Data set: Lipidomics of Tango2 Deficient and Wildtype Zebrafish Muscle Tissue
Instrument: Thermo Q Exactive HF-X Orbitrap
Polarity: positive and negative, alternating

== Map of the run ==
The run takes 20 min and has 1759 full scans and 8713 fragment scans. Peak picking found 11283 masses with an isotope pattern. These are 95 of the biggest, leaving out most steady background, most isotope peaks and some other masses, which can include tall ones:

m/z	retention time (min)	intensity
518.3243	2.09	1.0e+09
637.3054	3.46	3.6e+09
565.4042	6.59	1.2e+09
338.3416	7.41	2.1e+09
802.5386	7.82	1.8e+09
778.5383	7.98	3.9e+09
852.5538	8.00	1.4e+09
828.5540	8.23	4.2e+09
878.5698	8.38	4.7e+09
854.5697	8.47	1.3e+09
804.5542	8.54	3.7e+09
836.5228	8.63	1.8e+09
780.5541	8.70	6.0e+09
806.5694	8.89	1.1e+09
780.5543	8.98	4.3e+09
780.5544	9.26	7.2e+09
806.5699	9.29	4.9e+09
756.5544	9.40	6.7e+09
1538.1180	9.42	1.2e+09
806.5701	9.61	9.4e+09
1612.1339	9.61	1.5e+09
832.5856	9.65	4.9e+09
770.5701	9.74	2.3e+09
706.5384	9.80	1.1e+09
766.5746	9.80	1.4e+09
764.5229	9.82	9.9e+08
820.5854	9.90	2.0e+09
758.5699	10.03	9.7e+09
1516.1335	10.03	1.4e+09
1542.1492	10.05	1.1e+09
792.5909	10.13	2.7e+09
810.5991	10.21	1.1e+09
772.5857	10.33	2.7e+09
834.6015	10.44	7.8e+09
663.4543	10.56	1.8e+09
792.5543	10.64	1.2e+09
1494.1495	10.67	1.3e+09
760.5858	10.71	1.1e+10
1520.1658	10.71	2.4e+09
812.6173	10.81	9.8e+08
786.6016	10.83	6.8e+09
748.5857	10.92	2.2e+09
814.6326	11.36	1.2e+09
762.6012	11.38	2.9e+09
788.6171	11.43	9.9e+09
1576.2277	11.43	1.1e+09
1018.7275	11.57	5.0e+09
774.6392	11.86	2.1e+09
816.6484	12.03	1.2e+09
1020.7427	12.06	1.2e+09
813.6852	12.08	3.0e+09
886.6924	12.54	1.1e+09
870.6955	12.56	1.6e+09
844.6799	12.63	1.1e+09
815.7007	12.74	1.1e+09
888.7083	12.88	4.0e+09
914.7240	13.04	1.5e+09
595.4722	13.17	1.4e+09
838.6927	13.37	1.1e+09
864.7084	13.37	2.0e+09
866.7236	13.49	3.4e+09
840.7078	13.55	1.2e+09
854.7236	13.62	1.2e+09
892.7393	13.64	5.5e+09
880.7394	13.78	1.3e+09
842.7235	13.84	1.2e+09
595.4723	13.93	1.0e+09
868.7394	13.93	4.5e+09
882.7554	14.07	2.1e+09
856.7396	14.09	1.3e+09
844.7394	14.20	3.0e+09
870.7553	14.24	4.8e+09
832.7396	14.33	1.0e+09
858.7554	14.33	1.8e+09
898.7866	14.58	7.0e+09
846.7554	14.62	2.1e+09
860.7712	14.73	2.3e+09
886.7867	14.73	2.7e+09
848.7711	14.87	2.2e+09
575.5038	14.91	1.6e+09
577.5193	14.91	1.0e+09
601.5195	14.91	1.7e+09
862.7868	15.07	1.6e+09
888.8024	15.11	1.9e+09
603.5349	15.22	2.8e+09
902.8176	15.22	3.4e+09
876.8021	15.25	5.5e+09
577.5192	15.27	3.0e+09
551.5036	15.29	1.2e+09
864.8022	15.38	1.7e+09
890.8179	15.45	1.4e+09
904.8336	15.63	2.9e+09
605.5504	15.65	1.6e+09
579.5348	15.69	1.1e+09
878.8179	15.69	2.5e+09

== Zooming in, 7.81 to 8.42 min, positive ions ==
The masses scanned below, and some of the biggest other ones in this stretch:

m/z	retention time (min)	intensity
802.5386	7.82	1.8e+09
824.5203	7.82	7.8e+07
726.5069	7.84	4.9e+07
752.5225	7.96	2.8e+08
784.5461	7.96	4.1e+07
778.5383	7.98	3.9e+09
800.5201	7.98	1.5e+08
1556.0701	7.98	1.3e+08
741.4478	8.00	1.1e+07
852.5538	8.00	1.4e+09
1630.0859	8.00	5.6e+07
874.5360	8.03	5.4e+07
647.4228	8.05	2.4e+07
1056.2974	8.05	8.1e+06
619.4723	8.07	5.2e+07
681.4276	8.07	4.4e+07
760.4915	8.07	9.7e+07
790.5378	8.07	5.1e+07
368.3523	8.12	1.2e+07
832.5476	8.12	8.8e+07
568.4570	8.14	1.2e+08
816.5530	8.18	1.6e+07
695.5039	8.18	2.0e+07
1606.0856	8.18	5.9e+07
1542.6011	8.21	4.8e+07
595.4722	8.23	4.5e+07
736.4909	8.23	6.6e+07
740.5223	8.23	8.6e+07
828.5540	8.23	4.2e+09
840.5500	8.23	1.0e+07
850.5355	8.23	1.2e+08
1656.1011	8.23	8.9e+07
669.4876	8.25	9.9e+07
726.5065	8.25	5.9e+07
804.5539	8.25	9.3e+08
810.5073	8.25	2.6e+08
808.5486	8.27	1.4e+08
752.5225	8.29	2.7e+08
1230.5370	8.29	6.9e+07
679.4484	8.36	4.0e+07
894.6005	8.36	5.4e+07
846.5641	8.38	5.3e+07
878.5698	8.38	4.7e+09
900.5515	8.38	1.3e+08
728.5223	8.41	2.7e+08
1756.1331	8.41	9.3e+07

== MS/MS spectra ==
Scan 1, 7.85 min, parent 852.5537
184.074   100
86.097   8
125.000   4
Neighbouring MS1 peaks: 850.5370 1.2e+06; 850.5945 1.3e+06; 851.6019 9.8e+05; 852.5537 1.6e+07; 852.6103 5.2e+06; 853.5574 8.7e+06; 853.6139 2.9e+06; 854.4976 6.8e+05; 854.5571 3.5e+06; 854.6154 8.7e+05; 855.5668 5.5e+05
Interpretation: Probably PC 42:11, C50H78NO8P, as [M+H]+. Another ion of the same compound would help confirm this. (p = 0.84).
Annotated peaks: 86.097 C5H12N+; 184.074 C5H15NO4P+

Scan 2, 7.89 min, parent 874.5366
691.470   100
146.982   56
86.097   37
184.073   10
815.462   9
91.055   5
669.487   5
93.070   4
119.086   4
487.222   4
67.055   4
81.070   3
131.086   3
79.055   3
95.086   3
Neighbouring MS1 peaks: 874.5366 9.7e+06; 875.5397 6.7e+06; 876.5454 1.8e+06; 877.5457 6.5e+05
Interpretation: Appears at about the same time as scan 1, and together they fit one molecule, C50H78NO8P, as [M+H]+ there and [M+Na]+ here. Lipid PC 42:11 (C50H78NO8P, [M+Na]+); chains and positions are not fixed. (p = 0.92).
Annotated peaks: 86.097 C5H12N+; 91.055 C7H7+; 93.070 C7H9+; 146.982 C2H5NaO4P+; 815.462 C47H69NaO8P+ (C3H9N lost)

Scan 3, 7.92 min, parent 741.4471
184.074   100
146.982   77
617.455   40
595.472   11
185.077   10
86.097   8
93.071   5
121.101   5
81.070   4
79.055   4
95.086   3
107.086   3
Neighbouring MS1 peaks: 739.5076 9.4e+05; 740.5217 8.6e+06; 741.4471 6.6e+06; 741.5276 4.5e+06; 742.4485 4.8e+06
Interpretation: Fragments with one fitting formula: 93.071 C7H9+, 86.097 C5H12N+.

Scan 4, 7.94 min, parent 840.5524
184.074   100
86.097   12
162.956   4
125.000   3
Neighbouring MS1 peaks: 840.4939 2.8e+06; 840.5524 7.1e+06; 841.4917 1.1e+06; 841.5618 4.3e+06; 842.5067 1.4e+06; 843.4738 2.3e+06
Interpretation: The ion is best explained as C49H79NO8P+.
Annotated peaks: 86.097 C5H12N+; 184.074 C5H15NO4P+

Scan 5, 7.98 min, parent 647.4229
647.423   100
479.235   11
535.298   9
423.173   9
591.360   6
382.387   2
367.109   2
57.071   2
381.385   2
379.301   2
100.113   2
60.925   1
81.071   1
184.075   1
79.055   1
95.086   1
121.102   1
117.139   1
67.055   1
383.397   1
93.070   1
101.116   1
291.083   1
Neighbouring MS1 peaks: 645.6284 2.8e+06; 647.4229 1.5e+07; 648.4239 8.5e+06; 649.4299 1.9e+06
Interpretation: Tentative formulas, best first: C43H55N2O3+ 0.08. Fragments with one fitting formula: 121.102 C9H13+, 100.113 C6H14N+, 95.086 C7H11+, 81.071 C6H9+, 79.055 C6H7+, 57.071 C4H9+.

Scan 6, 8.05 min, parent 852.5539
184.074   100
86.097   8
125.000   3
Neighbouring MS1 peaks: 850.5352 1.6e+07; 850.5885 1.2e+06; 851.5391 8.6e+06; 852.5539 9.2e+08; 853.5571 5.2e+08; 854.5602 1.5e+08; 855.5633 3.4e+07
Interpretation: Level 3: PC 42:11 | C50H78NO8P | [M+H]+.
Annotated peaks: 86.097 C5H12N+; 184.074 C5H15NO4P+

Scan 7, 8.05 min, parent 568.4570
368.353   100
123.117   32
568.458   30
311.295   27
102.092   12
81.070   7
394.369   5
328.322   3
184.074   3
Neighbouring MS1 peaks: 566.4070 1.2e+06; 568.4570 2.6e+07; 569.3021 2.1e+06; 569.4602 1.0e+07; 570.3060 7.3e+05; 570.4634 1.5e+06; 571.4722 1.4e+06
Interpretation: Composition C33H62NO6+; not identified further. (p = 0.99).
Annotated peaks: 81.070 C6H9+; 102.092 C5H12NO+; 123.117 C9H15+; 311.295 C20H39O2+; 368.353 C23H46NO2+; 394.369 C25H48NO2+; 568.458 C33H62NO6+ precursor

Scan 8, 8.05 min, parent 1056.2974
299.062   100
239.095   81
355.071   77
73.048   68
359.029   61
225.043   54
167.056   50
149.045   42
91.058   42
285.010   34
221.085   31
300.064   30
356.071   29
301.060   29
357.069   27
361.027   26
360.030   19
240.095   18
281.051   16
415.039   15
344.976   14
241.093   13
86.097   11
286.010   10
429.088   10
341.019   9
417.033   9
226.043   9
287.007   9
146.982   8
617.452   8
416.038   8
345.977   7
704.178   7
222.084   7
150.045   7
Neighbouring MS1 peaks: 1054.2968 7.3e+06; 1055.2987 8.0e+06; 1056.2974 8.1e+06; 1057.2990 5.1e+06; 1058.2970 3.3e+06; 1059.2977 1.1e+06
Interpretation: Fragments with one fitting formula: 86.097 C5H12N+.

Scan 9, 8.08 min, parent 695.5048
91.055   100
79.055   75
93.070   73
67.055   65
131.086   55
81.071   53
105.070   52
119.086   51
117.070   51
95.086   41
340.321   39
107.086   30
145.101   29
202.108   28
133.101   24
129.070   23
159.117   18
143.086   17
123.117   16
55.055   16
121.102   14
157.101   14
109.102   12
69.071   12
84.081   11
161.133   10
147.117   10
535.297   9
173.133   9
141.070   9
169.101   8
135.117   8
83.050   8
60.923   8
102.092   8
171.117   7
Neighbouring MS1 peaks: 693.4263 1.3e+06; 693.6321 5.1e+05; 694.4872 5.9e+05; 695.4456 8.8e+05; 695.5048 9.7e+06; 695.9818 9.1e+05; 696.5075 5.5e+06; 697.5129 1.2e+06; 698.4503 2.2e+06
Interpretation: Tentative formulas, best first: C35H71N2O11+ 0.12. Fragments with one fitting formula: 173.133 C13H17+, 171.117 C13H15+, 169.101 C13H13+, 161.133 C12H17+, 159.117 C12H15+, 157.101 C12H13+, 147.117 C11H15+, 145.101 C11H13+, 143.086 C11H11+, 141.070 C11H9+, 135.117 C10H15+, 133.101 C10H13+, 131.086 C10H11+, 129.070 C10H9+, 123.117 C9H15+, 121.102 C9H13+, 119.086 C9H11+, 117.070 C9H9+, 109.102 C8H13+, 107.086 C8H11+, 105.070 C8H9+, 102.092 C5H12NO+, 95.086 C7H11+, 93.070 C7H9+, 91.055 C7H7+, 84.081 C5H10N+, 83.050 C5H7O+, 81.071 C6H9+, 79.055 C6H7+, 69.071 C5H9+, 67.055 C5H7+, 55.055 C4H7+. Commonly read as 91.055 (benzyl or tropylium), though other structures fit.

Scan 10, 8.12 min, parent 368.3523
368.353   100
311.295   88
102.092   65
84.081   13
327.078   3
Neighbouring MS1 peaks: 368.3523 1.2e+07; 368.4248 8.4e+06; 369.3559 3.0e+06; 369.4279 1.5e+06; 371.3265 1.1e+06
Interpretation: Appears at about the same time as scan 7, which has this ion among its fragments, so it may be a piece broken off in the ion source. Without that clue: Best ion formula, uncertain: C23H46NO2+. (p = 0.80).
Annotated peaks: 84.081 C5H10N+; 102.092 C5H12NO+; 311.295 C20H39O2+ (C3H7N lost); 368.353 C23H46NO2+ precursor

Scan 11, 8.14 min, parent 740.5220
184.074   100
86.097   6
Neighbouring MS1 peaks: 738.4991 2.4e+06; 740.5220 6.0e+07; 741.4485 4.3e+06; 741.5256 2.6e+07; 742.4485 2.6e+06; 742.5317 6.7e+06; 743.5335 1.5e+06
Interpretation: Composition C41H75NO8P+; not identified further. (p = 0.99). Likely class: Glycerophospholipids.
Annotated peaks: 86.097 C5H12N+; 184.074 C5H15NO4P+

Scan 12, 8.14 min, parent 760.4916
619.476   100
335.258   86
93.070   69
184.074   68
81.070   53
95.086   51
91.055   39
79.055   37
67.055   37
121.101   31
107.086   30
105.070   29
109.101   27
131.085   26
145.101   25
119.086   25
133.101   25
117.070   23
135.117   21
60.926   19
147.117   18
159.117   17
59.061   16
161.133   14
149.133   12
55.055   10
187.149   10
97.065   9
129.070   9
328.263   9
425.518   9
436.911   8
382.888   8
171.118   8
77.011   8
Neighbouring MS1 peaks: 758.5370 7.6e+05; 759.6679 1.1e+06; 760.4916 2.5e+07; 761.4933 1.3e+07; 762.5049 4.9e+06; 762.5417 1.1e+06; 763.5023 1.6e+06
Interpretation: Composition C43H71NO8P+; not identified further. (p = 1.00). Likely class: Glycerophospholipids.
Annotated peaks: 55.055 C4H7+; 67.055 C5H7+; 79.055 C6H7+; 81.070 C6H9+; 91.055 C7H7+; 93.070 C7H9+; 95.086 C7H11+; 97.065 C6H9O+; 105.070 C8H9+; 107.086 C8H11+; 109.101 C8H13+; 117.070 C9H9+; 119.086 C9H11+; 121.101 C9H13+; 129.070 C10H9+; 131.085 C10H11+; 133.101 C10H13+; 135.117 C10H15+; 145.101 C11H13+; 147.117 C11H15+; 149.133 C11H17+; 159.117 C12H15+; 161.133 C12H17+; 171.118 C13H15+; 184.074 C5H15NO4P+; 187.149 C14H19+; 335.258 C21H35O3+; 619.476 C41H63O4+

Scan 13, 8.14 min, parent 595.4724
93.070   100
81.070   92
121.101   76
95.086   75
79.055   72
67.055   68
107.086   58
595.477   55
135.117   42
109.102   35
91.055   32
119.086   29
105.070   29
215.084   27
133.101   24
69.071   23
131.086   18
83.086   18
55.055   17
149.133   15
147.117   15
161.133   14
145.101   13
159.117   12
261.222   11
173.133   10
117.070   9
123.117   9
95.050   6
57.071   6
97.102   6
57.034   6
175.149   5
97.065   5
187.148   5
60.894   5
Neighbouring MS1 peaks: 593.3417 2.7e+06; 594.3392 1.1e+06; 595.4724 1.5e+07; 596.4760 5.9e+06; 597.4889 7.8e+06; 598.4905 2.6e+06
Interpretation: Composition C39H63O4+; not identified further. (p = 1.00). Likely class: Glycerolipids.
Annotated peaks: 55.055 C4H7+; 57.034 C3H5O+; 57.071 C4H9+; 67.055 C5H7+; 69.071 C5H9+; 79.055 C6H7+; 81.070 C6H9+; 83.086 C6H11+; 91.055 C7H7+; 93.070 C7H9+; 95.050 C6H7O+; 95.086 C7H11+; 97.065 C6H9O+; 97.102 C7H13+; 105.070 C8H9+; 107.086 C8H11+; 109.102 C8H13+; 117.070 C9H9+; 119.086 C9H11+; 121.101 C9H13+; 123.117 C9H15+; 131.086 C10H11+; 133.101 C10H13+; 135.117 C10H15+; 145.101 C11H13+; 147.117 C11H15+; 149.133 C11H17+; 159.117 C12H15+; 161.133 C12H17+; 173.133 C13H17+; 175.149 C13H19+; 187.148 C14H19+; 261.222 C18H29O+; 595.477 C39H63O4+ precursor

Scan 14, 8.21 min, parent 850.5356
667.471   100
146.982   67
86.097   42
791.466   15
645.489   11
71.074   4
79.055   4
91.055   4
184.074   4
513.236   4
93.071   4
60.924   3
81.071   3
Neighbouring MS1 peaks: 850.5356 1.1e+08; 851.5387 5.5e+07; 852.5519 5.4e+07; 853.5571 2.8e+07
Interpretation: Likely formula C48H78NO8P ([M+Na]+, ion C48H78NNaO8P+). (p = 0.91).
Annotated peaks: 79.055 C6H7+; 86.097 C5H12N+; 91.055 C7H7+; 146.982 C2H5NaO4P+; 791.466 C45H69NaO8P+ (C3H9N lost)

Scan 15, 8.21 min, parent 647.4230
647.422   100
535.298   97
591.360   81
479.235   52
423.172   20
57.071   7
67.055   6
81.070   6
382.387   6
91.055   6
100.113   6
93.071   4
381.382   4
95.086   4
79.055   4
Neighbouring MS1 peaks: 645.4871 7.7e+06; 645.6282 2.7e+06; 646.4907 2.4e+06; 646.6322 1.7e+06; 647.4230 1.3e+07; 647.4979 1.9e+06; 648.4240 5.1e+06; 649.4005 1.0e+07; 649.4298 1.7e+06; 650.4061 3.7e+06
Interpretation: Tentative formulas, best first: C30H63O14+ 0.68. The first would be C30H62O14 as [M+H]+. Under C30H63O14+: fragment formulas: 591.360 C26H55O14+, 535.298 C22H47O14+, 479.235 C18H39O14+, 423.172 C14H31O14+, 95.086 C7H11+, 93.071 C7H9+, 91.055 C7H7+, 81.070 C6H9+, 79.055 C6H7+, 67.055 C5H7+, 57.071 C4H9+. Losses from the precursor: C4H8 to 591.360.

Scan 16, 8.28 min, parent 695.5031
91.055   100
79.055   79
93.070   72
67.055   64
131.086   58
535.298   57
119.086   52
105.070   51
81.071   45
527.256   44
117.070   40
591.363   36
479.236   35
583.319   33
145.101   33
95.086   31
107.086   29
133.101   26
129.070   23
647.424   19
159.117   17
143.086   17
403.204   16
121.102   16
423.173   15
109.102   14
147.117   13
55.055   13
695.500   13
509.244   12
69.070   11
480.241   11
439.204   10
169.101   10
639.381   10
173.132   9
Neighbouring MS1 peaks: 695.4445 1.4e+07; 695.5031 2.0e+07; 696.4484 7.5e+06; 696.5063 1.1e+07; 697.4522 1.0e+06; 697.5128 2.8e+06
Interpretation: Tentative formulas, best first: C47H67O4+ 0.43. Fragments with one fitting formula: 159.117 C12H15+, 145.101 C11H13+, 143.086 C11H11+, 133.101 C10H13+, 131.086 C10H11+, 129.070 C10H9+, 121.102 C9H13+, 119.086 C9H11+, 117.070 C9H9+, 109.102 C8H13+, 107.086 C8H11+, 105.070 C8H9+, 95.086 C7H11+, 93.070 C7H9+, 91.055 C7H7+, 81.071 C6H9+, 79.055 C6H7+, 69.070 C5H9+, 67.055 C5H7+, 55.055 C4H7+. Commonly read as 91.055 (benzyl or tropylium), though other structures fit.

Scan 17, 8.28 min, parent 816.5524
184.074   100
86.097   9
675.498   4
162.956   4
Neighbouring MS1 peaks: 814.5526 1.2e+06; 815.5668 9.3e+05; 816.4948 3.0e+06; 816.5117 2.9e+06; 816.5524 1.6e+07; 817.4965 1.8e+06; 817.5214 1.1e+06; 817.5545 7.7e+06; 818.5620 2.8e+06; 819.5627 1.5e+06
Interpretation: Composition C47H79NO8P+; not identified further. This scan alone may not settle the call. (p = 0.96).
Annotated peaks: 86.097 C5H12N+; 184.074 C5H15NO4P+; 675.498 C37H72O8P+

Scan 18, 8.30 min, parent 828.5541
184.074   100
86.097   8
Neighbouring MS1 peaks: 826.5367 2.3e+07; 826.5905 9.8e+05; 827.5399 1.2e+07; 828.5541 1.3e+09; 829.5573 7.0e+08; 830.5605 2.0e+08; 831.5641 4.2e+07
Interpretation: Elutes with scan 14, and together they fit one molecule, C48H78NO8P, as [M+Na]+ there and [M+H]+ here. Fragments are those of a phosphatidylcholine. Mass fits PC 40:9, C48H78NO8P, as [M+H]+.
Annotated peaks: 86.097 C5H12N+; 184.074 C5H15NO4P+

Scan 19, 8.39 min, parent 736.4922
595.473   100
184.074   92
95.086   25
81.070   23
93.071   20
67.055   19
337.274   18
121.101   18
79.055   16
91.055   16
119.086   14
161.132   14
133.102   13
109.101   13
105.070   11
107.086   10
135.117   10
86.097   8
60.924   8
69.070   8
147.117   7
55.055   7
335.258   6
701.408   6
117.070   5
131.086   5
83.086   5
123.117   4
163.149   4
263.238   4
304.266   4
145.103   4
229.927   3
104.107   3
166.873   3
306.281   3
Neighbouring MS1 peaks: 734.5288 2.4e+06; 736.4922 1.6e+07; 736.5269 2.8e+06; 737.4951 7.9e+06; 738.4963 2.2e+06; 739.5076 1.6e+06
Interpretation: Composition C41H71NO8P+; not identified further. (p = 1.00).
Annotated peaks: 55.055 C4H7+; 67.055 C5H7+; 69.070 C5H9+; 79.055 C6H7+; 81.070 C6H9+; 83.086 C6H11+; 86.097 C5H12N+; 91.055 C7H7+; 93.071 C7H9+; 95.086 C7H11+; 105.070 C8H9+; 107.086 C8H11+; 109.101 C8H13+; 117.070 C9H9+; 119.086 C9H11+; 121.101 C9H13+; 123.117 C9H15+; 131.086 C10H11+; 133.102 C10H13+; 135.117 C10H15+; 147.117 C11H15+; 161.132 C12H17+; 163.149 C12H19+; 184.074 C5H15NO4P+; 263.238 C18H31O+; 304.266 C20H34NO+; 337.274 C21H37O3+

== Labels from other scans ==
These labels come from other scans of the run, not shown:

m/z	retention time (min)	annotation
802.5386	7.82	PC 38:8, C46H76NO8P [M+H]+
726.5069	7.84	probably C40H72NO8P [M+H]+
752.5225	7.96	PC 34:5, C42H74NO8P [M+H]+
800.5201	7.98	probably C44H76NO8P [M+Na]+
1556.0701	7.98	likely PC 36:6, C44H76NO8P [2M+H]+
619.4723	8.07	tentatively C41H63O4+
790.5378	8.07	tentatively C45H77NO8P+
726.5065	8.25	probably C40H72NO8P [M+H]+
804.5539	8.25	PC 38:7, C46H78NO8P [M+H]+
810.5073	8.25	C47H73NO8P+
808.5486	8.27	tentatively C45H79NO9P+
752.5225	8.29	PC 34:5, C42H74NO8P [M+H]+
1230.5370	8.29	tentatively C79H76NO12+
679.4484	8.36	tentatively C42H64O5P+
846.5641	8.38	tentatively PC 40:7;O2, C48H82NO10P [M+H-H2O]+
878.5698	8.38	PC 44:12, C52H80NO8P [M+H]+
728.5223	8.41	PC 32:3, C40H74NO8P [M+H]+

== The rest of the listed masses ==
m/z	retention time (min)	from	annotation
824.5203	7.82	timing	probably [M+Na]+ of the molecule that gives 802.5386 (PC 38:8)
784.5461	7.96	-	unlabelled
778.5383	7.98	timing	probably [M+H]+ of the molecule that gives 1556.0701 (likely PC 36:6)
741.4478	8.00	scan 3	unlabelled
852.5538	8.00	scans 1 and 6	likely PC 42:11, C50H78NO8P [M+H]+
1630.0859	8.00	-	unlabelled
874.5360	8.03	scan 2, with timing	probably [M+Na]+ of the molecule that gives 852.5538 (likely PC 42:11)
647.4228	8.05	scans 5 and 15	unlabelled
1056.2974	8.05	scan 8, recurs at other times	unlabelled (perhaps background, or a peak's tail)
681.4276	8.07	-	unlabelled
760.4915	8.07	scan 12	C43H71NO8P+
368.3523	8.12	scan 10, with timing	C23H46NO2+, probably an in-source fragment of the molecule that gives 568.4570 (C33H62NO6+)
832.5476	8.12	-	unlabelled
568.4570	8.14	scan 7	C33H62NO6+
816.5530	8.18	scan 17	probably C47H79NO8P+
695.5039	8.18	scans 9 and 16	unlabelled
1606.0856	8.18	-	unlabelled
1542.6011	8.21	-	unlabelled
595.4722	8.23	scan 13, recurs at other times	C39H63O4+ (perhaps background, or a peak's tail)
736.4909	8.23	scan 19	C41H71NO8P+
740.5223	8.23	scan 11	C41H75NO8P+
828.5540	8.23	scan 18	PC 40:9, C48H78NO8P [M+H]+
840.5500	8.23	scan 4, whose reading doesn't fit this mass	unlabelled
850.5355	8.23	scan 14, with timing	probably [M+Na]+ of the molecule that gives 828.5540 (PC 40:9)
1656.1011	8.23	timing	probably [2M+H]+ of the molecule that gives 828.5540 (PC 40:9)
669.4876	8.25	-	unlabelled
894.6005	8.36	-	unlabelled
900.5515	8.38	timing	probably [M+Na]+ of the molecule that gives 878.5698 (PC 44:12)
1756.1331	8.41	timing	probably [2M+H]+ of the molecule that gives 878.5698 (PC 44:12)

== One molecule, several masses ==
- At 7.82 min, 2 masses probably come from one molecule, PC 38:8 (C46H76NO8P): 802.5386 [M+H]+ and 824.5203 [M+Na]+.
- At 7.98 min, 2 masses probably come from one molecule, likely PC 36:6 (C44H76NO8P): 1556.0701 [2M+H]+ and 778.5383 [M+H]+.
- At 8.00 min, 2 masses probably come from one molecule, likely PC 42:11 (C50H78NO8P): 852.5538 [M+H]+ and 874.5360 [M+Na]+.
- At 8.23 min, 3 masses probably come from one molecule, PC 40:9 (C48H78NO8P): 828.5540 [M+H]+, 850.5355 [M+Na]+ and 1656.1011 [2M+H]+.
- At 8.38 min, 3 masses probably come from one molecule, PC 44:12 (C52H80NO8P): 878.5698 [M+H]+, 900.5515 [M+Na]+ and 1756.1331 [2M+H]+.